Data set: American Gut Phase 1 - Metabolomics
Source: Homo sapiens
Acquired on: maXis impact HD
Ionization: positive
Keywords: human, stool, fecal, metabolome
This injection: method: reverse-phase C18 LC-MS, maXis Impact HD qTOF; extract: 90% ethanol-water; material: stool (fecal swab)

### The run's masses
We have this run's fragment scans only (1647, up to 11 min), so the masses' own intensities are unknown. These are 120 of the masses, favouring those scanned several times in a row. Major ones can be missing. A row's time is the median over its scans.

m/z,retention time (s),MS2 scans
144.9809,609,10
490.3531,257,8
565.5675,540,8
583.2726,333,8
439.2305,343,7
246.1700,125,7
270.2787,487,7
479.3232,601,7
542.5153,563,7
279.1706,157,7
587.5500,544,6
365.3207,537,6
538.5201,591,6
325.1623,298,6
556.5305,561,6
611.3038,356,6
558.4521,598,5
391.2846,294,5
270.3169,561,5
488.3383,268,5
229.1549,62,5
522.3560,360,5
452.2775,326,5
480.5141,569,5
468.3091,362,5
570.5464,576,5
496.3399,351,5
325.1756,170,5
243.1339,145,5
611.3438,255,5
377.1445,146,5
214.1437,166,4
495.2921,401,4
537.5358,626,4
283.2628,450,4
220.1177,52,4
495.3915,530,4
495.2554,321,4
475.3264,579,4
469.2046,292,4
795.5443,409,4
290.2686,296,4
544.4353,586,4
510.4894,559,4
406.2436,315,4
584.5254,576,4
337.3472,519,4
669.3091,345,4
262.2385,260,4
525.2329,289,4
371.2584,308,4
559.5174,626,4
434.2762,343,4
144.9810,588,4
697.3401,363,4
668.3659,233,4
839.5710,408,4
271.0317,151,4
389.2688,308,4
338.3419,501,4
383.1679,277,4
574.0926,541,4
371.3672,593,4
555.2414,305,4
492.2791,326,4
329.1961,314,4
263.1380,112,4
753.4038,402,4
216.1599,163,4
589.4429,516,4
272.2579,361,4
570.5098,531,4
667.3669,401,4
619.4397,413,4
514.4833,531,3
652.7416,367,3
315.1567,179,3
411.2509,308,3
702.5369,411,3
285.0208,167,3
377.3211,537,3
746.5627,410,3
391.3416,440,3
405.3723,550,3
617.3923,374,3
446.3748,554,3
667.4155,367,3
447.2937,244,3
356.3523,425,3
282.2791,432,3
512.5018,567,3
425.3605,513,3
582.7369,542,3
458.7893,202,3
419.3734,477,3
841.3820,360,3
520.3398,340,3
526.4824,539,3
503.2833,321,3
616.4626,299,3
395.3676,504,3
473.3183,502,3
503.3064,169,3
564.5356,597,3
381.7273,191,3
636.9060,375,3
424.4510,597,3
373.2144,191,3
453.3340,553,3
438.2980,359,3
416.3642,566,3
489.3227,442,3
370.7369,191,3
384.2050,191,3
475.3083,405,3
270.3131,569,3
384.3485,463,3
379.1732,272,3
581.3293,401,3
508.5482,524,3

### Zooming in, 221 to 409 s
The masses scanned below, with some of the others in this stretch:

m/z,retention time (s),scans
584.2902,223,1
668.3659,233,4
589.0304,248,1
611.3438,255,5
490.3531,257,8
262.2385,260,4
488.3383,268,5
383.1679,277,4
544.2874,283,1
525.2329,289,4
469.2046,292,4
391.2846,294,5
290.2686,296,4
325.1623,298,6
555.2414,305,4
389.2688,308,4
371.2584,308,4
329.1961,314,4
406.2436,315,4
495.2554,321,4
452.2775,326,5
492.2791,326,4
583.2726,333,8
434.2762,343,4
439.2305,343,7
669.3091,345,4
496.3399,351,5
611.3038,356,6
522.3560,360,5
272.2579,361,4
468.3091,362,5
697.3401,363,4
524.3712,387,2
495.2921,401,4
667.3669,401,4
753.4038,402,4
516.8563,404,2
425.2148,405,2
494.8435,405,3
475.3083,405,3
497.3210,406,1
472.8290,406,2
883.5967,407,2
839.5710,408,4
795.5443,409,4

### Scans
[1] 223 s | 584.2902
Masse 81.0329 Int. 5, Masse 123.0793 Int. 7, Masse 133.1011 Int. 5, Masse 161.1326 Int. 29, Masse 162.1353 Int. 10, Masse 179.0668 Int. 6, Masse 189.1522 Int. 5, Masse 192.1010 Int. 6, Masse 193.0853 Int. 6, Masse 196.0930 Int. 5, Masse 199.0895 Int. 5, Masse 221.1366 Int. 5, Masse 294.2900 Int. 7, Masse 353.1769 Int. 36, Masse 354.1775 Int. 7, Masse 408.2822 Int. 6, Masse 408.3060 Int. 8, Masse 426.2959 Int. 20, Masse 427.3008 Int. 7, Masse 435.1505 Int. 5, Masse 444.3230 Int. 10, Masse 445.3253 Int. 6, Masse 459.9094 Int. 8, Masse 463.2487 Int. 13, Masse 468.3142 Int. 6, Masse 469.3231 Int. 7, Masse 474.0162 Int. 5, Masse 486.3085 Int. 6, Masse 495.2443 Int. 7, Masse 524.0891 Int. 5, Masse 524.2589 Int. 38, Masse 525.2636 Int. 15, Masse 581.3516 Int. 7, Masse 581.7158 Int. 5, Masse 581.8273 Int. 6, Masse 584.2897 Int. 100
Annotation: Small ions: 133.1011 C10H13+, 81.0329 C5H5O+. No formula scored well. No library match.

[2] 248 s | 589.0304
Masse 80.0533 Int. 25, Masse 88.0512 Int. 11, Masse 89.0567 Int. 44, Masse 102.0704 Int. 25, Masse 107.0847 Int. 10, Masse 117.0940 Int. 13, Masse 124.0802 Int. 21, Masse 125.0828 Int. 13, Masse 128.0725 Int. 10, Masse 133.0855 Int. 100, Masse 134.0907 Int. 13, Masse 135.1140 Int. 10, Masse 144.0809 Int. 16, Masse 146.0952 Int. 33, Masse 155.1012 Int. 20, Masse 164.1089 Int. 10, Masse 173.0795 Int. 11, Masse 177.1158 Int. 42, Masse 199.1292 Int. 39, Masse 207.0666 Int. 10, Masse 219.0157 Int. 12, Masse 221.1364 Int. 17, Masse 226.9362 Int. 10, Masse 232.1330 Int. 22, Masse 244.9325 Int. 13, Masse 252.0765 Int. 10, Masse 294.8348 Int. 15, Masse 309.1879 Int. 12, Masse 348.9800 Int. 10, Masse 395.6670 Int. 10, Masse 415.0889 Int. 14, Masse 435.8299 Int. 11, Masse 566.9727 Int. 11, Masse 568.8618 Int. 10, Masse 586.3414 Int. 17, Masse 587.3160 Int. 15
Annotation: Small ions: 133.0855 C6H13O3+, 107.0847 C8H11+. Often a marker: 133.0855 (polyethylene glycol unit); isomers are possible. No formula scored well. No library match.

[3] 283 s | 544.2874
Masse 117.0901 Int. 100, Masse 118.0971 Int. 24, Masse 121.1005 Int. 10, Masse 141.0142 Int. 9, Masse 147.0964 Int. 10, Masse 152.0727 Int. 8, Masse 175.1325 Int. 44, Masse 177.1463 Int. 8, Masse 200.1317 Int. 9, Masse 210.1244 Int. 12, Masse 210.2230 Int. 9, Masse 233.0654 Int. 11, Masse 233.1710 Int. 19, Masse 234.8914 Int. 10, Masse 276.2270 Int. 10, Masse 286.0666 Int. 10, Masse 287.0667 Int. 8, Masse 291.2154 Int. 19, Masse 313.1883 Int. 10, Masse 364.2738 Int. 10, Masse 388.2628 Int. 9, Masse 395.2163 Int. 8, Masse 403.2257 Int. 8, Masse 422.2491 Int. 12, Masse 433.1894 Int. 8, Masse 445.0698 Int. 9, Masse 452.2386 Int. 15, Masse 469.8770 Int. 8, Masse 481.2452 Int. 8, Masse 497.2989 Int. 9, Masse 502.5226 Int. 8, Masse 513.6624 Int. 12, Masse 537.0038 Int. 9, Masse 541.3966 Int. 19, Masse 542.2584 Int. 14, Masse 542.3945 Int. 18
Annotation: Small ions: 121.1005 C9H13+, 118.0971 C4H12N3O+. No formula scored well. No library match.

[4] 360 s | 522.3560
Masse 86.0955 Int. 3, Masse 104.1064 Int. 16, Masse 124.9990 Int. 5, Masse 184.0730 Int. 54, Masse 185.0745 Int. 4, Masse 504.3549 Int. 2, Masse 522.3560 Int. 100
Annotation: Level 3: LPC 18:1 | C26H52NO7P | [M+H]+.
Peak formulas, by exact mass:
  m/z 522.3560 C26H53NO7P+ (precursor)
  m/z 184.0730 C5H15NO4P+
  m/z 124.9990 C2H6O4P+
  m/z 104.1064 C5H14NO+
  m/z 86.0955 C5H12N+

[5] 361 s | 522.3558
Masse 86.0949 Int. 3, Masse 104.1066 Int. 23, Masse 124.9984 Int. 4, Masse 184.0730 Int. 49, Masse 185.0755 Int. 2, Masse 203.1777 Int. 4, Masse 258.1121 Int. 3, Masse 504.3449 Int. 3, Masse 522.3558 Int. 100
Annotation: Fragments are those of a lysophosphatidylcholine. Mass fits LPC 18:1, C26H52NO7P, as [M+H]+.
Peak formulas, by exact mass:
  m/z 522.3558 C26H53NO7P+ (precursor)
  m/z 203.1777 C15H23+
  m/z 184.0730 C5H15NO4P+
  m/z 124.9984 C2H6O4P+
  m/z 104.1066 C5H14NO+

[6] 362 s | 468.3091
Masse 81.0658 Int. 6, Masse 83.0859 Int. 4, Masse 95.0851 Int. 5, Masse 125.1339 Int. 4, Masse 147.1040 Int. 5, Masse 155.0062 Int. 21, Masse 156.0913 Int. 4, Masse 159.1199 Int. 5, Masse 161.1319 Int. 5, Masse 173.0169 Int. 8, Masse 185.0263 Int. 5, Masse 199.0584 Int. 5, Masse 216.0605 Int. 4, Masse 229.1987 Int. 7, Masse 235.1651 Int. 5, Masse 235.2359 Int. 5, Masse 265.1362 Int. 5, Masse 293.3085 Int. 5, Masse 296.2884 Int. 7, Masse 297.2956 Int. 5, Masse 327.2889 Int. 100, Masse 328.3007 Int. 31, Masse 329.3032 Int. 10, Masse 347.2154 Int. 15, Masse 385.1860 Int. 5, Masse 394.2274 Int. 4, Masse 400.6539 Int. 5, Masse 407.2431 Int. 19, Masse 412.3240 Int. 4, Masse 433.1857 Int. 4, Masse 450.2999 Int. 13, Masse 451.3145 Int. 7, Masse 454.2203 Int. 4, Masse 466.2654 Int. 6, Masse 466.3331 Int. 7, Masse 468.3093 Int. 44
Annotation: [M+H]+ of LPE 17:0, C22H46NO7P (rule-based lipid annotation).
Peak formulas, by exact mass:
  m/z 468.3093 C22H47NO7P+ (precursor)
  m/z 327.2889 C20H39O3+
  m/z 161.1319 C12H17+
  m/z 95.0851 C7H11+

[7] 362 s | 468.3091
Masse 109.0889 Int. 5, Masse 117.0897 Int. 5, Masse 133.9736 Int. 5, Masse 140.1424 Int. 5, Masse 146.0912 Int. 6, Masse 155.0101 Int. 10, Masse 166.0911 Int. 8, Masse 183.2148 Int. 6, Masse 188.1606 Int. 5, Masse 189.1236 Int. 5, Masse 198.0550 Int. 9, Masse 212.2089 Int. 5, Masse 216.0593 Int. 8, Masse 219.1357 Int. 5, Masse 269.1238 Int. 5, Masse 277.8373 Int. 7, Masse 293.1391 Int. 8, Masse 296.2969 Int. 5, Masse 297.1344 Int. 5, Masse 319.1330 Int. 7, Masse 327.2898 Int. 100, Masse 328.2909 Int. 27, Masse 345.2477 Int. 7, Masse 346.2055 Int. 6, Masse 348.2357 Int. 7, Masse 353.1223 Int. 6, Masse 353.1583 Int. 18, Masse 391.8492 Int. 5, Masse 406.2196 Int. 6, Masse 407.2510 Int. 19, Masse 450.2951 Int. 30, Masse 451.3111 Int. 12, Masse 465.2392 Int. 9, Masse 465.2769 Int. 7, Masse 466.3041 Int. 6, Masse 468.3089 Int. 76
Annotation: Level 3: LPE 17:0 | C22H46NO7P | [M+H]+. Branching and the place of the chain on the backbone are not determined.
Peak formulas, by exact mass:
  m/z 468.3089 C22H47NO7P+ (precursor)
  m/z 450.2951 C22H45NO6P+
  m/z 155.0101 C3H8O5P+
  m/z 140.1424 C9H18N+
  m/z 117.0897 C6H13O2+

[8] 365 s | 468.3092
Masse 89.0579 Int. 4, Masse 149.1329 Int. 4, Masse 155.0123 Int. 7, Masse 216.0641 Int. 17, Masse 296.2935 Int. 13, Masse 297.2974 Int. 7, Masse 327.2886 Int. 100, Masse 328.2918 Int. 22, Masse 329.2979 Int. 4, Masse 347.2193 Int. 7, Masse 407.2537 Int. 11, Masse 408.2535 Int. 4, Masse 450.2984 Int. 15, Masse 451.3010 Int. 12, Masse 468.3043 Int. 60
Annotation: [M+H]+ of LPE 17:0, C22H46NO7P (rule-based lipid annotation).
Peak formulas, by exact mass:
  m/z 468.3043 C22H47NO7P+ (precursor)
  m/z 407.2537 C20H40O6P+
  m/z 327.2886 C20H39O3+
  m/z 296.2935 C19H38NO+
  m/z 149.1329 C11H17+

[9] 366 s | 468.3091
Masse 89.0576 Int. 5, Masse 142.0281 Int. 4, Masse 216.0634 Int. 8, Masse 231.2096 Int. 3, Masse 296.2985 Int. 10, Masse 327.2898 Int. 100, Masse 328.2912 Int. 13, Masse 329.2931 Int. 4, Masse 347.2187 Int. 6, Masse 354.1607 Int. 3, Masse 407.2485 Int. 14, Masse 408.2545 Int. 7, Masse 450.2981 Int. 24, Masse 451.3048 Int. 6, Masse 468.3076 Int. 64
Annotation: Fragments are those of a lysophosphatidylethanolamine. Mass fits LPE 17:0, C22H46NO7P, as [M+H]+.

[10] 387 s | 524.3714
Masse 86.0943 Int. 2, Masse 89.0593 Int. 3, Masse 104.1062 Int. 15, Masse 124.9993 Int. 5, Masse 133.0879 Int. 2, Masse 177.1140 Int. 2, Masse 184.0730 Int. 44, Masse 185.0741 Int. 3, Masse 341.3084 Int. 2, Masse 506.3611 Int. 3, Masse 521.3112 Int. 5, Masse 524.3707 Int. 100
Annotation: lysophosphatidylcholine; LPC 18:0; C26H54NO7P; [M+H]+.
Peak formulas, by exact mass:
  m/z 524.3707 C26H55NO7P+ (precursor)
  m/z 184.0730 C5H15NO4P+
  m/z 124.9993 C2H6O4P+
  m/z 104.1062 C5H14NO+

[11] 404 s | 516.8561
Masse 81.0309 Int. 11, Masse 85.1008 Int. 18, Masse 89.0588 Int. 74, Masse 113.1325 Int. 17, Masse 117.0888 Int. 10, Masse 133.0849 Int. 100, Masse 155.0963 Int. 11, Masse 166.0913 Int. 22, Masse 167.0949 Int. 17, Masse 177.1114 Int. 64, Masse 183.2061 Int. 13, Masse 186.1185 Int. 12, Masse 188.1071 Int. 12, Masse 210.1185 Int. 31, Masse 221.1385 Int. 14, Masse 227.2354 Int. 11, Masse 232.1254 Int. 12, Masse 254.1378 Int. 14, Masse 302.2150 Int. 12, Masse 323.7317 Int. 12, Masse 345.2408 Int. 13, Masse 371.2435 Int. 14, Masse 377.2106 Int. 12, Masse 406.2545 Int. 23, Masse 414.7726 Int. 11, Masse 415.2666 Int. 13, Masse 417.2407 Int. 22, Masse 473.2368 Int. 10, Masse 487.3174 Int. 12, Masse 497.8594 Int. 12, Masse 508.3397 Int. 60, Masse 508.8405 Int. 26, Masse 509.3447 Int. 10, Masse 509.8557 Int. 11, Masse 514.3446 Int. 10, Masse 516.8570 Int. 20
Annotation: Small ions: 113.1325 C8H17+, 89.0588 C4H9O2+, 85.1008 C6H13+. Often a marker: 89.0588 (polyethylene glycol unit); isomers are possible. No formula scored well. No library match.

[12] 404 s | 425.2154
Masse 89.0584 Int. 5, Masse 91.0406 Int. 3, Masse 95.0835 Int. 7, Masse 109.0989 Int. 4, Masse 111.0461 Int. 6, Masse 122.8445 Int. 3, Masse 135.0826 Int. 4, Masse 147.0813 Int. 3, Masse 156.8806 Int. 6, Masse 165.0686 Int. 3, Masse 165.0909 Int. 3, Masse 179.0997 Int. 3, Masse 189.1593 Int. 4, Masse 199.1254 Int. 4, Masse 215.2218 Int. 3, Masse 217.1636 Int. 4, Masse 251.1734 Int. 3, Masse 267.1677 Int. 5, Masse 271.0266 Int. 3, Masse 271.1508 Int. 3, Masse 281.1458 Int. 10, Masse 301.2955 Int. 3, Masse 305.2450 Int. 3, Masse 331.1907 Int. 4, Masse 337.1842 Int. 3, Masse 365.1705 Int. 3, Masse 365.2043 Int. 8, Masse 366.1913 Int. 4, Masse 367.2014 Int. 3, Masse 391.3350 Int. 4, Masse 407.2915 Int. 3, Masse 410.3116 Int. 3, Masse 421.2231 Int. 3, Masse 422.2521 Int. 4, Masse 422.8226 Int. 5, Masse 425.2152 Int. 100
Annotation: Tentatively Cinitapride, CCOc1cc(N)c([N+](=O)[O-])cc1C(=O)NC1CCN(CC2CC=CCC2)CC1 or a related isomer (C21H30N4O4, [M+Na]+).

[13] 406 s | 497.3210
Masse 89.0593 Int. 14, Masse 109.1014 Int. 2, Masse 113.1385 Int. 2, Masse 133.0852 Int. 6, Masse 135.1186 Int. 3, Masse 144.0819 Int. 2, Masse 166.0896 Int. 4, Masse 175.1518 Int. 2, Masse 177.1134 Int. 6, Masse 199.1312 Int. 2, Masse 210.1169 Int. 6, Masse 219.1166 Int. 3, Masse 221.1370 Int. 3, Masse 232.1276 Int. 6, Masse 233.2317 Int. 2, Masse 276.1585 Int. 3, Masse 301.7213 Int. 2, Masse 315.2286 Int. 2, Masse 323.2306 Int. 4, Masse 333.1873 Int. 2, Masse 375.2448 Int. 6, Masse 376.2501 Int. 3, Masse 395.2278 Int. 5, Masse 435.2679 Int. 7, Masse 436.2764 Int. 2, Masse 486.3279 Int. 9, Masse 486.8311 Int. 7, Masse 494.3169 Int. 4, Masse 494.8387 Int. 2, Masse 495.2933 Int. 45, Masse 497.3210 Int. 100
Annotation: Small ions: 133.0852 C6H13O3+, 89.0593 C4H9O2+. Often a marker: 89.0593 (polyethylene glycol unit); isomers are possible. No formula scored well. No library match.

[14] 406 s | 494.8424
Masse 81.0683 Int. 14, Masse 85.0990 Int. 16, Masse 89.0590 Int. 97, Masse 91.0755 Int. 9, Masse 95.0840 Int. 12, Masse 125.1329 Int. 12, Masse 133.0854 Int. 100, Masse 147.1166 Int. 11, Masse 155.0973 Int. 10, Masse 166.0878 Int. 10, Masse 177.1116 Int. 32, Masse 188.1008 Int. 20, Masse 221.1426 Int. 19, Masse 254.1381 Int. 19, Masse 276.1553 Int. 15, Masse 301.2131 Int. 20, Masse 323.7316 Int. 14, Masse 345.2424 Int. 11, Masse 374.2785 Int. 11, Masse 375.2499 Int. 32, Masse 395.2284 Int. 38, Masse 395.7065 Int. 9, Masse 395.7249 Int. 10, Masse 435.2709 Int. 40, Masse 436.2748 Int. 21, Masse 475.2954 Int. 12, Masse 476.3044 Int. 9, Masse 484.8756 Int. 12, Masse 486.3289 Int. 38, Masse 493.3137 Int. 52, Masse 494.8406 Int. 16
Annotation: Small ions: 147.1166 C11H15+, 133.0854 C6H13O3+, 91.0755 C4H11O2+, 89.0590 C4H9O2+. Often a marker: 133.0854 (polyethylene glycol unit), 89.0590 (polyethylene glycol unit); isomers are possible. No formula scored well. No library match.

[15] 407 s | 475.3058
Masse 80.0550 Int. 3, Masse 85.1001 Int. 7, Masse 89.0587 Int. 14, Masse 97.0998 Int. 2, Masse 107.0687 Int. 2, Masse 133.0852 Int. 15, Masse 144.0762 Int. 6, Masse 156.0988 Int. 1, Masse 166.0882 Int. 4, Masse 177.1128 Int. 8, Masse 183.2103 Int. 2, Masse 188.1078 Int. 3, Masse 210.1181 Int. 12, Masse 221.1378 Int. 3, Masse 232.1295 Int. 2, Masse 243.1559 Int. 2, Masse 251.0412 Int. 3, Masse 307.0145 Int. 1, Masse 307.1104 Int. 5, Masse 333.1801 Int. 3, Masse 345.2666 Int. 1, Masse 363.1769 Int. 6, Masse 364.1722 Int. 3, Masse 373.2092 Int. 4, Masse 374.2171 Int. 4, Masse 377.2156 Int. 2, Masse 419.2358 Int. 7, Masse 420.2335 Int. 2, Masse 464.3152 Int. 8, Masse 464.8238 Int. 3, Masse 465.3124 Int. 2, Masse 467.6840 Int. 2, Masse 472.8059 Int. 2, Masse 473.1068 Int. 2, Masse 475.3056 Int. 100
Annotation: Ion formula probably C28H43O6+. This scan alone may not settle the call.

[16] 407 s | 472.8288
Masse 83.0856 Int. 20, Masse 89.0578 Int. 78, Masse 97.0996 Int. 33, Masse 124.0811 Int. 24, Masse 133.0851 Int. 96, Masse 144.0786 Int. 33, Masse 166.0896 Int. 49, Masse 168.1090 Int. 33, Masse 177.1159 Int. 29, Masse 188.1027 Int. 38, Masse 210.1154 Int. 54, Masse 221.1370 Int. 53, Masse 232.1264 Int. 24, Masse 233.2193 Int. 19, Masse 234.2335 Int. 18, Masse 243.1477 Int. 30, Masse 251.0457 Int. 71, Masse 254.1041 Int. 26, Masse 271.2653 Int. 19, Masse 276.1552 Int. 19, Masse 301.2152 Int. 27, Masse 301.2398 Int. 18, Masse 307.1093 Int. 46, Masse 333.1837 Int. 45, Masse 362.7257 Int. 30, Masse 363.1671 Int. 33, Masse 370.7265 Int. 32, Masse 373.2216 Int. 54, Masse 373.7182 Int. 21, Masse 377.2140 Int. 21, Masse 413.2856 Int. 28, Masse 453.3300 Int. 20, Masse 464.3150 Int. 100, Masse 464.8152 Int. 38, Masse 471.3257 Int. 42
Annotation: Small ions: 133.0851 C6H13O3+, 83.0856 C6H11+. Often a marker: 133.0851 (polyethylene glycol unit); isomers are possible. No formula scored well. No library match.

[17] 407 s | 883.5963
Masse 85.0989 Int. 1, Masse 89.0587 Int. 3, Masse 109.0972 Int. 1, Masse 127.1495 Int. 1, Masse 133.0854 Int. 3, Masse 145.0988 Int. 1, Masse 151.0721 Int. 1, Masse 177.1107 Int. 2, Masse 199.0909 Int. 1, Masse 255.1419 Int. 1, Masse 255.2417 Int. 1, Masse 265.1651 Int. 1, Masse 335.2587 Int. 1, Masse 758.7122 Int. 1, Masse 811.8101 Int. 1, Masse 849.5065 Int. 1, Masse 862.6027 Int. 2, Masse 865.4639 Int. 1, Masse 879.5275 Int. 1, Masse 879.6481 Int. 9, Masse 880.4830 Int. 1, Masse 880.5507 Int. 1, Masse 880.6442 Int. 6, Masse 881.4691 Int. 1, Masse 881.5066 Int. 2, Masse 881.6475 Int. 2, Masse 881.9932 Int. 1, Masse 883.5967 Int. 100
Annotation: Ion formula probably C43H88NaO16+. This ion alone may not settle the call.

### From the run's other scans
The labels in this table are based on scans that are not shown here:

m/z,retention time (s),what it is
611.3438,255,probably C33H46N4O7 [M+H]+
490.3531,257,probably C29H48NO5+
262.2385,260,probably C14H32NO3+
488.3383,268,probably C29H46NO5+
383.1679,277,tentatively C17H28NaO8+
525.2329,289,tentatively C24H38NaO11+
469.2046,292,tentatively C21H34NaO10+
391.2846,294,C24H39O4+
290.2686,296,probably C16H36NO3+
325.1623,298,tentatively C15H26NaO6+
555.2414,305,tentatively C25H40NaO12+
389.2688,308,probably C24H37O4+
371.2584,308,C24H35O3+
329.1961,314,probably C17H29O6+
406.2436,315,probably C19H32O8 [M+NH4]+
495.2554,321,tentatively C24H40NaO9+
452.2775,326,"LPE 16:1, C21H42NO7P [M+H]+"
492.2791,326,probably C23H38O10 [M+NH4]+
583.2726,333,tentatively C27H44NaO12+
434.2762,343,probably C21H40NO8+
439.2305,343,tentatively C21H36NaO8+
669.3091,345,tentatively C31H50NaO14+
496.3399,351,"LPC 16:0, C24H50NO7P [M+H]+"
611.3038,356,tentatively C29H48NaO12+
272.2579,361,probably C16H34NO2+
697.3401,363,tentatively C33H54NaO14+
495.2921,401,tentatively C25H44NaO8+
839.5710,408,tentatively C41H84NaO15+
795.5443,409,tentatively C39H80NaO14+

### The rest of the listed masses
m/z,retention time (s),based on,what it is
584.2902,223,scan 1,unknown
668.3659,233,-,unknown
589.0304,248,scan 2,unknown
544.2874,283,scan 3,unknown
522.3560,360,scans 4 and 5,"LPC 18:1, C26H52NO7P [M+H]+"
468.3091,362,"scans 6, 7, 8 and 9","LPE 17:0, C22H46NO7P [M+H]+"
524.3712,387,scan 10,"LPC 18:0, C26H54NO7P [M+H]+"
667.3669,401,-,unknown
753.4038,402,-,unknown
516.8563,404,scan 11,unknown
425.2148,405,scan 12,"tentatively Cinitapride or an isomer, C21H30N4O4 [M+Na]+"
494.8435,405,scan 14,unknown
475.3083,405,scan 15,tentatively C28H43O6+
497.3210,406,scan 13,unknown
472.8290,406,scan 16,unknown
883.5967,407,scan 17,tentatively C43H88NaO16+